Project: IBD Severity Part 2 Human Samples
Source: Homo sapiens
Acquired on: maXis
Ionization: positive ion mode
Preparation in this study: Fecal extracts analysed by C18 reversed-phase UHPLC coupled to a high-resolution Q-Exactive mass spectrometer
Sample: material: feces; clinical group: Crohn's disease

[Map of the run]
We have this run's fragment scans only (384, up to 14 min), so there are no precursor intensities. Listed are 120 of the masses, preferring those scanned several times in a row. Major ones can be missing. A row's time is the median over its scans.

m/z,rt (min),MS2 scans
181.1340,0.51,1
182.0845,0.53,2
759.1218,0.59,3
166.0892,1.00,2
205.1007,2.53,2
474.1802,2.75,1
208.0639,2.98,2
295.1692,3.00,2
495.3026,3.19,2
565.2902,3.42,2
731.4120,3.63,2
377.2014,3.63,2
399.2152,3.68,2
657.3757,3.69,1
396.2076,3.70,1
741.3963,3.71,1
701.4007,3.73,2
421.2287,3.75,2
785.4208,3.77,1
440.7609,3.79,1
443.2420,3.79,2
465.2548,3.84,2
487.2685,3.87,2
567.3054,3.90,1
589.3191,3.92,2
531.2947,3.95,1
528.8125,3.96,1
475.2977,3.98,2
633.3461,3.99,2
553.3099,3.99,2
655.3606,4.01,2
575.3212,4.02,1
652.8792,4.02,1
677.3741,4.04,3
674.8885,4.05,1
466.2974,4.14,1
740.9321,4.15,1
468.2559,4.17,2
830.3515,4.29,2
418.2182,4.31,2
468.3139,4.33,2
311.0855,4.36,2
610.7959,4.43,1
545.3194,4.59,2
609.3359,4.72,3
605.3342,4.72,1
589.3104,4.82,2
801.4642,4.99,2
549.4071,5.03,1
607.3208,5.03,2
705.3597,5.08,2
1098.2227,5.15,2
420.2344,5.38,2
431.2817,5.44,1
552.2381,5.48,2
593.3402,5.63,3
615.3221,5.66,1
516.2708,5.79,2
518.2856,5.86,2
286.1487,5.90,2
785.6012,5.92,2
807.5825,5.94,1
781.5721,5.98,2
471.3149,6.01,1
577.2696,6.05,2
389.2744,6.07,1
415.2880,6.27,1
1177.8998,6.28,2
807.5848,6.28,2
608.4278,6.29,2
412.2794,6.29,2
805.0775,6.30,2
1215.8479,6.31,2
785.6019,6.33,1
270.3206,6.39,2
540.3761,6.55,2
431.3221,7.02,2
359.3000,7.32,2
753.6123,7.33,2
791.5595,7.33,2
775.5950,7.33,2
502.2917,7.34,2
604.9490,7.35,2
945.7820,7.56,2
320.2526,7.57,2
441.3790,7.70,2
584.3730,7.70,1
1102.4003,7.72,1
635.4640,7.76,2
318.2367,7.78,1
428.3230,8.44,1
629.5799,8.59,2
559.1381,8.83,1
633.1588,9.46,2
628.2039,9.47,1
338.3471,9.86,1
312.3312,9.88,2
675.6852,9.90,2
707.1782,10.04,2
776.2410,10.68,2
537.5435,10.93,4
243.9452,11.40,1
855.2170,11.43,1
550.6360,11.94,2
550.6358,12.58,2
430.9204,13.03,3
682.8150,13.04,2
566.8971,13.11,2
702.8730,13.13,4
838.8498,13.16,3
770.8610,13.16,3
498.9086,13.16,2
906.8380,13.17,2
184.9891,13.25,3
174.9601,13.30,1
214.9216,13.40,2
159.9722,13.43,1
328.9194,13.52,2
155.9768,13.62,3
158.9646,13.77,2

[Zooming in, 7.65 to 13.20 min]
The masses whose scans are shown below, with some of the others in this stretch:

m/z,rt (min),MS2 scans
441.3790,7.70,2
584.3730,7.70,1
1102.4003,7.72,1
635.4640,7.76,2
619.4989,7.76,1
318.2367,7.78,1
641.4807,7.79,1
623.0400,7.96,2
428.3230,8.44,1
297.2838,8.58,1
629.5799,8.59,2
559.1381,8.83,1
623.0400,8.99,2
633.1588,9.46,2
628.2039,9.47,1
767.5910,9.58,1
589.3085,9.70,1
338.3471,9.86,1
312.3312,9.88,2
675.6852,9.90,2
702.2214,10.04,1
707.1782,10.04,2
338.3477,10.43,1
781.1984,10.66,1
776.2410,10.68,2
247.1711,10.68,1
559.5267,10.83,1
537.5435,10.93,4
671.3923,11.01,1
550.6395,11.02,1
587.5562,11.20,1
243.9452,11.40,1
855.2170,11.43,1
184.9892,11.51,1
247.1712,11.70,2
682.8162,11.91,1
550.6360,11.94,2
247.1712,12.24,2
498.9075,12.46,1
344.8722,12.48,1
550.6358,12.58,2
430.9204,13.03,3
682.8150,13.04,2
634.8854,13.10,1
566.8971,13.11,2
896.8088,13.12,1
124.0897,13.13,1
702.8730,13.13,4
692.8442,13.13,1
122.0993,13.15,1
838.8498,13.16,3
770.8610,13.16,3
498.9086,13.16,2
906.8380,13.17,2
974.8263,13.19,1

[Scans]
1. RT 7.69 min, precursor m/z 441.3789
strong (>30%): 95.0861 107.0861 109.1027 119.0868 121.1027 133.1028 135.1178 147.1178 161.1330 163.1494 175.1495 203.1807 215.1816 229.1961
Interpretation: Ion formula C30H49O2+; adduct and structure open. Likely class: Prenol lipids.
Assigned peaks: 95.0861 C7H11+; 107.0861 C8H11+; 119.0868 C9H11+; 135.1178 C10H15+; 147.1178 C11H15+; 161.1330 C12H17+; 203.1807 C15H23+; 229.1961 C17H25+

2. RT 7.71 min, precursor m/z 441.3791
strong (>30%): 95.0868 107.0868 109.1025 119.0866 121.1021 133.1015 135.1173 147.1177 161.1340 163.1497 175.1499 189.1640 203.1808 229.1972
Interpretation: Ion formula C30H49O2+; adduct and structure open. Likely class: Prenol lipids. This scan alone may not settle the call.
Assigned peaks: 95.0868 C7H11+; 107.0868 C8H11+; 109.1025 C8H13+; 119.0866 C9H11+; 121.1021 C9H13+; 133.1015 C10H13+; 135.1173 C10H15+; 147.1177 C11H15+; 189.1640 C14H21+

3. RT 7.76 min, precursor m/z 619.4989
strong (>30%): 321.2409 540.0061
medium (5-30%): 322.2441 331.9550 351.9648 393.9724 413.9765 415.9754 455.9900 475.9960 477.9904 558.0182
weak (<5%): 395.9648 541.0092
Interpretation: Ion formula C36H68NaO6+; adduct and structure open. Some main peaks are unassigned, so the spectrum may be mixed.

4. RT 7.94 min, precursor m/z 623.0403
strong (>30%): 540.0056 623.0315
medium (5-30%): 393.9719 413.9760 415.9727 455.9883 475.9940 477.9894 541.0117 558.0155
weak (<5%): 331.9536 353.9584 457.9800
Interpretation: Reads as inorganic or metal-containing ion. This scan alone may not settle the call.

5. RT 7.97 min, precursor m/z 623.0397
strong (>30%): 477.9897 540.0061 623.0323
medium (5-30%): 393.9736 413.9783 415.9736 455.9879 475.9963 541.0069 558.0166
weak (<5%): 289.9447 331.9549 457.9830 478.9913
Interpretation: Reads as inorganic or metal-containing ion. This scan alone may not settle the call.

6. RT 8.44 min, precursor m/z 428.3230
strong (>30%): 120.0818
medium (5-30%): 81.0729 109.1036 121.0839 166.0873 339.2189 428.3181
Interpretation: Tentatively the lipid FA 18:2 amide of phenylalanine (C27H41NO3, [M+H]+).
Assigned peaks: 120.0818 C8H10N+; 166.0873 C9H12NO2+; 428.3181 C27H42NO3+ precursor

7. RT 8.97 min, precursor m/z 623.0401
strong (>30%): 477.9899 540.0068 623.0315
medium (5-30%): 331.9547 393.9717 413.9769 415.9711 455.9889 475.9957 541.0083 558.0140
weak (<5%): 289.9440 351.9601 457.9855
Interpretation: Reads as inorganic or metal-containing ion. This scan alone may not settle the call.

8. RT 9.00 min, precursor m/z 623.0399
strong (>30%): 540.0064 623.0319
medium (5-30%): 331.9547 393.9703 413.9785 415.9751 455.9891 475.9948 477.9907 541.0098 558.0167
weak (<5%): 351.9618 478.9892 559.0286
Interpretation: Reads as inorganic or metal-containing ion. This scan alone may not settle the call.

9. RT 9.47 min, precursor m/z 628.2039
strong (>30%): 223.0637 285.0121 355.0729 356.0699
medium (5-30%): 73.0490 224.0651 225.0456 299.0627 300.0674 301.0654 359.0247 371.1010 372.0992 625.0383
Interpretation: Reads as siloxane background ion. This scan alone may not settle the call.

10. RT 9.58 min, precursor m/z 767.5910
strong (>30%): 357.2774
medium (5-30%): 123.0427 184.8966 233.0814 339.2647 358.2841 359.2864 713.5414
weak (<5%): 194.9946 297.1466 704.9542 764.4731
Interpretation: [M+H]+ of C48H78O7; a weak lead is CC(CCC(=O)O)C1CCC2C3C(O)CC4CC(OC(=O)CCC(C)C5CCC6C7CCC8CC(O)CCC8(C)C7CC(O)C56C)CCC4(C)C3CCC12C or something close to it. This scan alone may not settle the call.
Assigned peaks: 123.0427 C7H7O2+; 233.0814 C13H13O4+; 297.1466 C19H21O3+; 339.2647 C24H35O+; 357.2774 C24H37O2+; 713.5414 C48H73O4+ (loss of 3 H2O)

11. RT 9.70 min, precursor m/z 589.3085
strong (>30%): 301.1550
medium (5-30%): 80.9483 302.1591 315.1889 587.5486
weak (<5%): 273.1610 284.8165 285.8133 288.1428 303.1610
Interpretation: Likely formula C33H40N4O6 ([M+H]+, ion C33H41N4O6+).
Candidates for C33H40N4O6 [M+H]+, with the chance of each: CCC1=C(C)C(=Cc2[nH]c(Cc3[nH]c(C=C4NC(=O)C(CC)=C4C)c(C)c3CCC(=O)O)c(CCC(=O)O)c2C)NC1=O 0.25; CCC1=C(C)C(=Cc2[nH]c(Cc3[nH]c(C=C4NC(=O)C(C)=C4CC)c(C)c3CCC(=O)O)c(CCC(=O)O)c2C)NC1=O 0.20; CCC1=C(C)C(=O)N=C1Cc1[nH]c(Cc2[nH]c(CC3=NC(=O)C(C)=C3CC)c(C)c2CCC(=O)O)c(CCC(=O)O)c1C 0.06; CCC1=C(C)C(=O)NC1=Cc1[nH]c(Cc2[nH]c(CC3=NC(=O)C(C)=C3CC)c(CCC(=O)O)c2C)c(C)c1CCC(=O)O 0.04; other 0.45
Assigned peaks: 315.1889 C15H27N2O5+

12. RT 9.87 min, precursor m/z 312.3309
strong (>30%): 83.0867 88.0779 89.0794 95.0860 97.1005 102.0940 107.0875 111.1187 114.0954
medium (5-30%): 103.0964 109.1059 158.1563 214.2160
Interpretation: Ion formula probably C20H42NO+. This scan alone may not settle the call.

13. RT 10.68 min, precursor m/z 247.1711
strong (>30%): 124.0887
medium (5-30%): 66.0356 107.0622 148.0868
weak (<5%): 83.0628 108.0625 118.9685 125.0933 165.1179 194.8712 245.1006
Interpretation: Ion formula probably C16H23O2+.

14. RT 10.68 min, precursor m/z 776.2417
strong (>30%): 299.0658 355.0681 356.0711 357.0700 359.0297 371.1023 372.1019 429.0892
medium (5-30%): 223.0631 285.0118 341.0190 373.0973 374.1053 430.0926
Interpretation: Reads as siloxane background ion.

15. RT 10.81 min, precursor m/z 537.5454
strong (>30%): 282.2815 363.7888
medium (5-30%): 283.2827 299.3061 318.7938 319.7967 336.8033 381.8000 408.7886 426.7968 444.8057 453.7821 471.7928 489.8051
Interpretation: Reads as inorganic or metal-containing ion.

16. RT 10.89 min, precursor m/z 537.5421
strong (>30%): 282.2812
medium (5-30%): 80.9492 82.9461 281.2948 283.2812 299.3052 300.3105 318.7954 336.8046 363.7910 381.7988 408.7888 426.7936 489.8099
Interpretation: Ion formula C34H69N2O2+; adduct and structure open.

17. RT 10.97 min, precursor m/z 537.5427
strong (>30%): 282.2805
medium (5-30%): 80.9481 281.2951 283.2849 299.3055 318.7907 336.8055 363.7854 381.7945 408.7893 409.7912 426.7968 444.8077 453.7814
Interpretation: [M+H]+ of C34H68N2O2; a weak lead is N-[2-(hexadecanoylamino)ethyl]hexadecanamide, CCCCCCCCCCCCCCCC(=O)NCCNC(=O)CCCCCCCCCCCCCCC or something close to it. Likely class: Fatty Acyls.
Assigned peaks: 281.2951 C18H37N2+; 282.2805 C18H36NO+; 299.3055 C18H39N2O+

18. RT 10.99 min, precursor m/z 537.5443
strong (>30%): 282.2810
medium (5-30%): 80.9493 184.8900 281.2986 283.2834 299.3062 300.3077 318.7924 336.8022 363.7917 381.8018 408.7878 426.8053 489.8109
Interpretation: [M+H]+ of C34H68N2O2; a weak lead is N-[2-(hexadecanoylamino)ethyl]hexadecanamide, CCCCCCCCCCCCCCCC(=O)NCCNC(=O)CCCCCCCCCCCCCCC or something close to it. Likely class: Fatty Acyls.
Assigned peaks: 282.2810 C18H36NO+; 299.3062 C18H39N2O+

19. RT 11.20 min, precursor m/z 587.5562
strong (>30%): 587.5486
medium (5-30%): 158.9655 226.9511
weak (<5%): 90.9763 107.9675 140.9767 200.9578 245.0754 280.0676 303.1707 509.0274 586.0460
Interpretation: Reads as inorganic or metal-containing ion. This scan alone may not settle the call.

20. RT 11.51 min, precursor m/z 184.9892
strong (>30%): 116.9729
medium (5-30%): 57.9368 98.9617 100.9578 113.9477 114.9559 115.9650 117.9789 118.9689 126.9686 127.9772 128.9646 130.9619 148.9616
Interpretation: Reads as inorganic or metal-containing ion.

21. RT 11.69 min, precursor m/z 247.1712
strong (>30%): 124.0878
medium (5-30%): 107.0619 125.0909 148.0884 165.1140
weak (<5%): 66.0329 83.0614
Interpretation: Ion formula probably C16H23O2+.

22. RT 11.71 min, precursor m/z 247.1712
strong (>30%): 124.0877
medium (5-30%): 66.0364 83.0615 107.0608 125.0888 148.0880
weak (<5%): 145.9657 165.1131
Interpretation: Ion formula probably C16H23O2+.

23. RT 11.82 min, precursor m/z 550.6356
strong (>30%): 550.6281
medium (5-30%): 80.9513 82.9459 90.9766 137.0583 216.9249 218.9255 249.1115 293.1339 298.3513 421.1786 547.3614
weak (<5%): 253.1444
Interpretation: Reads as inorganic or metal-containing ion. This scan alone may not settle the call.

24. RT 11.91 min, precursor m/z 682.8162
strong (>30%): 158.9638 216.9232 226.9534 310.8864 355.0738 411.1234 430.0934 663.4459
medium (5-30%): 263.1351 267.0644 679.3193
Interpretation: Reads as inorganic or metal-containing ion. This scan alone may not settle the call.

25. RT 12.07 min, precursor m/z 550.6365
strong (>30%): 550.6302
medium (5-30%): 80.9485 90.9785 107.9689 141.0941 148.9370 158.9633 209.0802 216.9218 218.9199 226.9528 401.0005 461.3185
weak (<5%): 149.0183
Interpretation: Reads as inorganic or metal-containing ion. This scan alone may not settle the call.

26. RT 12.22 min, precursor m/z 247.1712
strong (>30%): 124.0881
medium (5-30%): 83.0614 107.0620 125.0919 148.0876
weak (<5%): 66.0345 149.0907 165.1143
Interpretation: Ion formula probably C16H23O2+.

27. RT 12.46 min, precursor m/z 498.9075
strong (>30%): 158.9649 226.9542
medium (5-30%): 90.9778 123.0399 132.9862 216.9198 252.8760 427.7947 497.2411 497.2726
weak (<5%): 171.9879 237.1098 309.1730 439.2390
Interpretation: Reads as inorganic or metal-containing ion. This scan alone may not settle the call.

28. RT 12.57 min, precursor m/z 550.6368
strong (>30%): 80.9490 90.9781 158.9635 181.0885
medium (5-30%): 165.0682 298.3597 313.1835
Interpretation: Reads as inorganic or metal-containing ion.

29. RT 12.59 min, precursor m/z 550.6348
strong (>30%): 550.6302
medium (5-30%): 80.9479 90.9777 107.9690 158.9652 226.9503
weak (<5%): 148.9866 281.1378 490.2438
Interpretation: Reads as inorganic or metal-containing ion.

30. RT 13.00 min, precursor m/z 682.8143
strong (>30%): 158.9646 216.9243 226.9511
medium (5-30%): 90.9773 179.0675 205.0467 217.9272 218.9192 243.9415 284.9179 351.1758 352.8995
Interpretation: Reads as inorganic or metal-containing ion.

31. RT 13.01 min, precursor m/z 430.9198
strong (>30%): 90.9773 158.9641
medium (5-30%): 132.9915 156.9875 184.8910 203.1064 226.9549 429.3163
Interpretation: Likely salt cluster ion: C6H6O12Na7+.

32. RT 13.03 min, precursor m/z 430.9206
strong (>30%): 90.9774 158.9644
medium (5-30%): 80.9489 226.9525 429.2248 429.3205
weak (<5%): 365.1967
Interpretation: Likely salt cluster ion: C6H6O12Na7+.

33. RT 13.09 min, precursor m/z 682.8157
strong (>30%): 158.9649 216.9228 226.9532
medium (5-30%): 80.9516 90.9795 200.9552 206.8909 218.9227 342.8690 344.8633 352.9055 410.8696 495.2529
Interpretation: Reads as inorganic or metal-containing ion.

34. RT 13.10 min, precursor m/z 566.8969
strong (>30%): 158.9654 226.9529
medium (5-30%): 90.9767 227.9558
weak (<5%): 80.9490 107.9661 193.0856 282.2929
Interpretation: Reads as inorganic or metal-containing ion.

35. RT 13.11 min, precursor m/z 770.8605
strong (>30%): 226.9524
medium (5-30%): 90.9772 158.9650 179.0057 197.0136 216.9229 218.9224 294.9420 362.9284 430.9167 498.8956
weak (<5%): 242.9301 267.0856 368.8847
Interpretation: Likely salt cluster ion: C11H7O18F6Na10+. This scan alone may not settle the call.

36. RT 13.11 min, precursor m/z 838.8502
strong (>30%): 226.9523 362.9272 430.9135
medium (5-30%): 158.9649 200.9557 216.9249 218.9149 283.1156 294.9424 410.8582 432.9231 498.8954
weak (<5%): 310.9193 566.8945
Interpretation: Likely salt cluster ion: C12H8O20F6Na11+.

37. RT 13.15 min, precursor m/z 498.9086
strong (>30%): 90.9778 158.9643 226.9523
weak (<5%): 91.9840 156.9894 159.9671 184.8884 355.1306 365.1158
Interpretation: Likely salt cluster ion: C7H3O10F6Na6+.

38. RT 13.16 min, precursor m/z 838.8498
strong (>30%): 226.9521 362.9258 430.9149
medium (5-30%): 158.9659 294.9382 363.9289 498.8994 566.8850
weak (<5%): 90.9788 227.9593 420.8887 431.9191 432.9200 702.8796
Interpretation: Likely salt cluster ion: C12H8O20F6Na11+.

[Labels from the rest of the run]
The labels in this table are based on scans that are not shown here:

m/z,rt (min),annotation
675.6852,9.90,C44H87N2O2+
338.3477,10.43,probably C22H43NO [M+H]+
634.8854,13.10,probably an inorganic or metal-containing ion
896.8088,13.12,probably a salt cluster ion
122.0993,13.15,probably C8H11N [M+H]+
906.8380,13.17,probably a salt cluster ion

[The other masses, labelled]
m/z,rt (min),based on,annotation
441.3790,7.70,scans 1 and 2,C30H49O2+
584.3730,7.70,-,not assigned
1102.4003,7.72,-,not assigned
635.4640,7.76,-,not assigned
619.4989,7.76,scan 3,probably C36H68NaO6+ (the spectrum may be mixed)
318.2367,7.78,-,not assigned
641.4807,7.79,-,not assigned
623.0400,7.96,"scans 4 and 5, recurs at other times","probably an inorganic or metal-containing ion (perhaps background, or a peak's tail)"
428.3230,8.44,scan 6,"tentatively FA 18:2 amide of phenylalanine, C27H41NO3 [M+H]+"
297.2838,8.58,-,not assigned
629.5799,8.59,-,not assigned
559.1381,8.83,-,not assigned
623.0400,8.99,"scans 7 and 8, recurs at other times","probably an inorganic or metal-containing ion (perhaps background, or a peak's tail)"
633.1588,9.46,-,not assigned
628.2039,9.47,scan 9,probably a siloxane background ion
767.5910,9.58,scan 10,"tentatively CC(CCC(=O)O)C1CCC2C3C(O)CC4CC(OC(=O)CCC(C)C5CCC6C7CCC8CC(O)CCC8(C)C7CC(O)C56C)CCC4(C)C3CCC12C or an isomer, C48H78O7 [M+H]+"
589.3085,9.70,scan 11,probably C33H40N4O6 [M+H]+
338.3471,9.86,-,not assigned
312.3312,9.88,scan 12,tentatively C20H42NO+
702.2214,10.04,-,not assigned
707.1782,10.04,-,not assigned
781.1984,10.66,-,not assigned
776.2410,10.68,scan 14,probably a siloxane background ion
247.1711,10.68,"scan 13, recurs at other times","tentatively C16H23O2+ (perhaps background, or a peak's tail)"
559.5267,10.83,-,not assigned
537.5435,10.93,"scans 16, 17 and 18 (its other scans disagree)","tentatively N-[2-(hexadecanoylamino)ethyl]hexadecanamide or an isomer, C34H68N2O2 [M+H]+, usually a lab contaminant"
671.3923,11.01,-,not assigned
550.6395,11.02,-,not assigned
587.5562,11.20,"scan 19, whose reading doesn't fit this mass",not assigned
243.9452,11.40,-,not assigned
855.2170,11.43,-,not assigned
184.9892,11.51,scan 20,probably an inorganic or metal-containing ion
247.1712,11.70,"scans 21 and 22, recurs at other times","tentatively C16H23O2+ (perhaps background, or a peak's tail)"
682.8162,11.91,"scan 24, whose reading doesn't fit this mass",not assigned
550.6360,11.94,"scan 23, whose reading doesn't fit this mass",not assigned
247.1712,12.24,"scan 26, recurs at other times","tentatively C16H23O2+ (perhaps background, or a peak's tail)"
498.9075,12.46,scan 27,probably an inorganic or metal-containing ion
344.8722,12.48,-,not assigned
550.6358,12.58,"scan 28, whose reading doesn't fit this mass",not assigned
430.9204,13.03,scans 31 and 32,probably a salt cluster ion
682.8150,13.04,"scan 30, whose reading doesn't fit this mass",not assigned
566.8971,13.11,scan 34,probably an inorganic or metal-containing ion
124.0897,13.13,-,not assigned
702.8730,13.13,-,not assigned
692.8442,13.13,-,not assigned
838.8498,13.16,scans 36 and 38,probably a salt cluster ion
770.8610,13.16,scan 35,probably a salt cluster ion
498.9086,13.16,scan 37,probably a salt cluster ion
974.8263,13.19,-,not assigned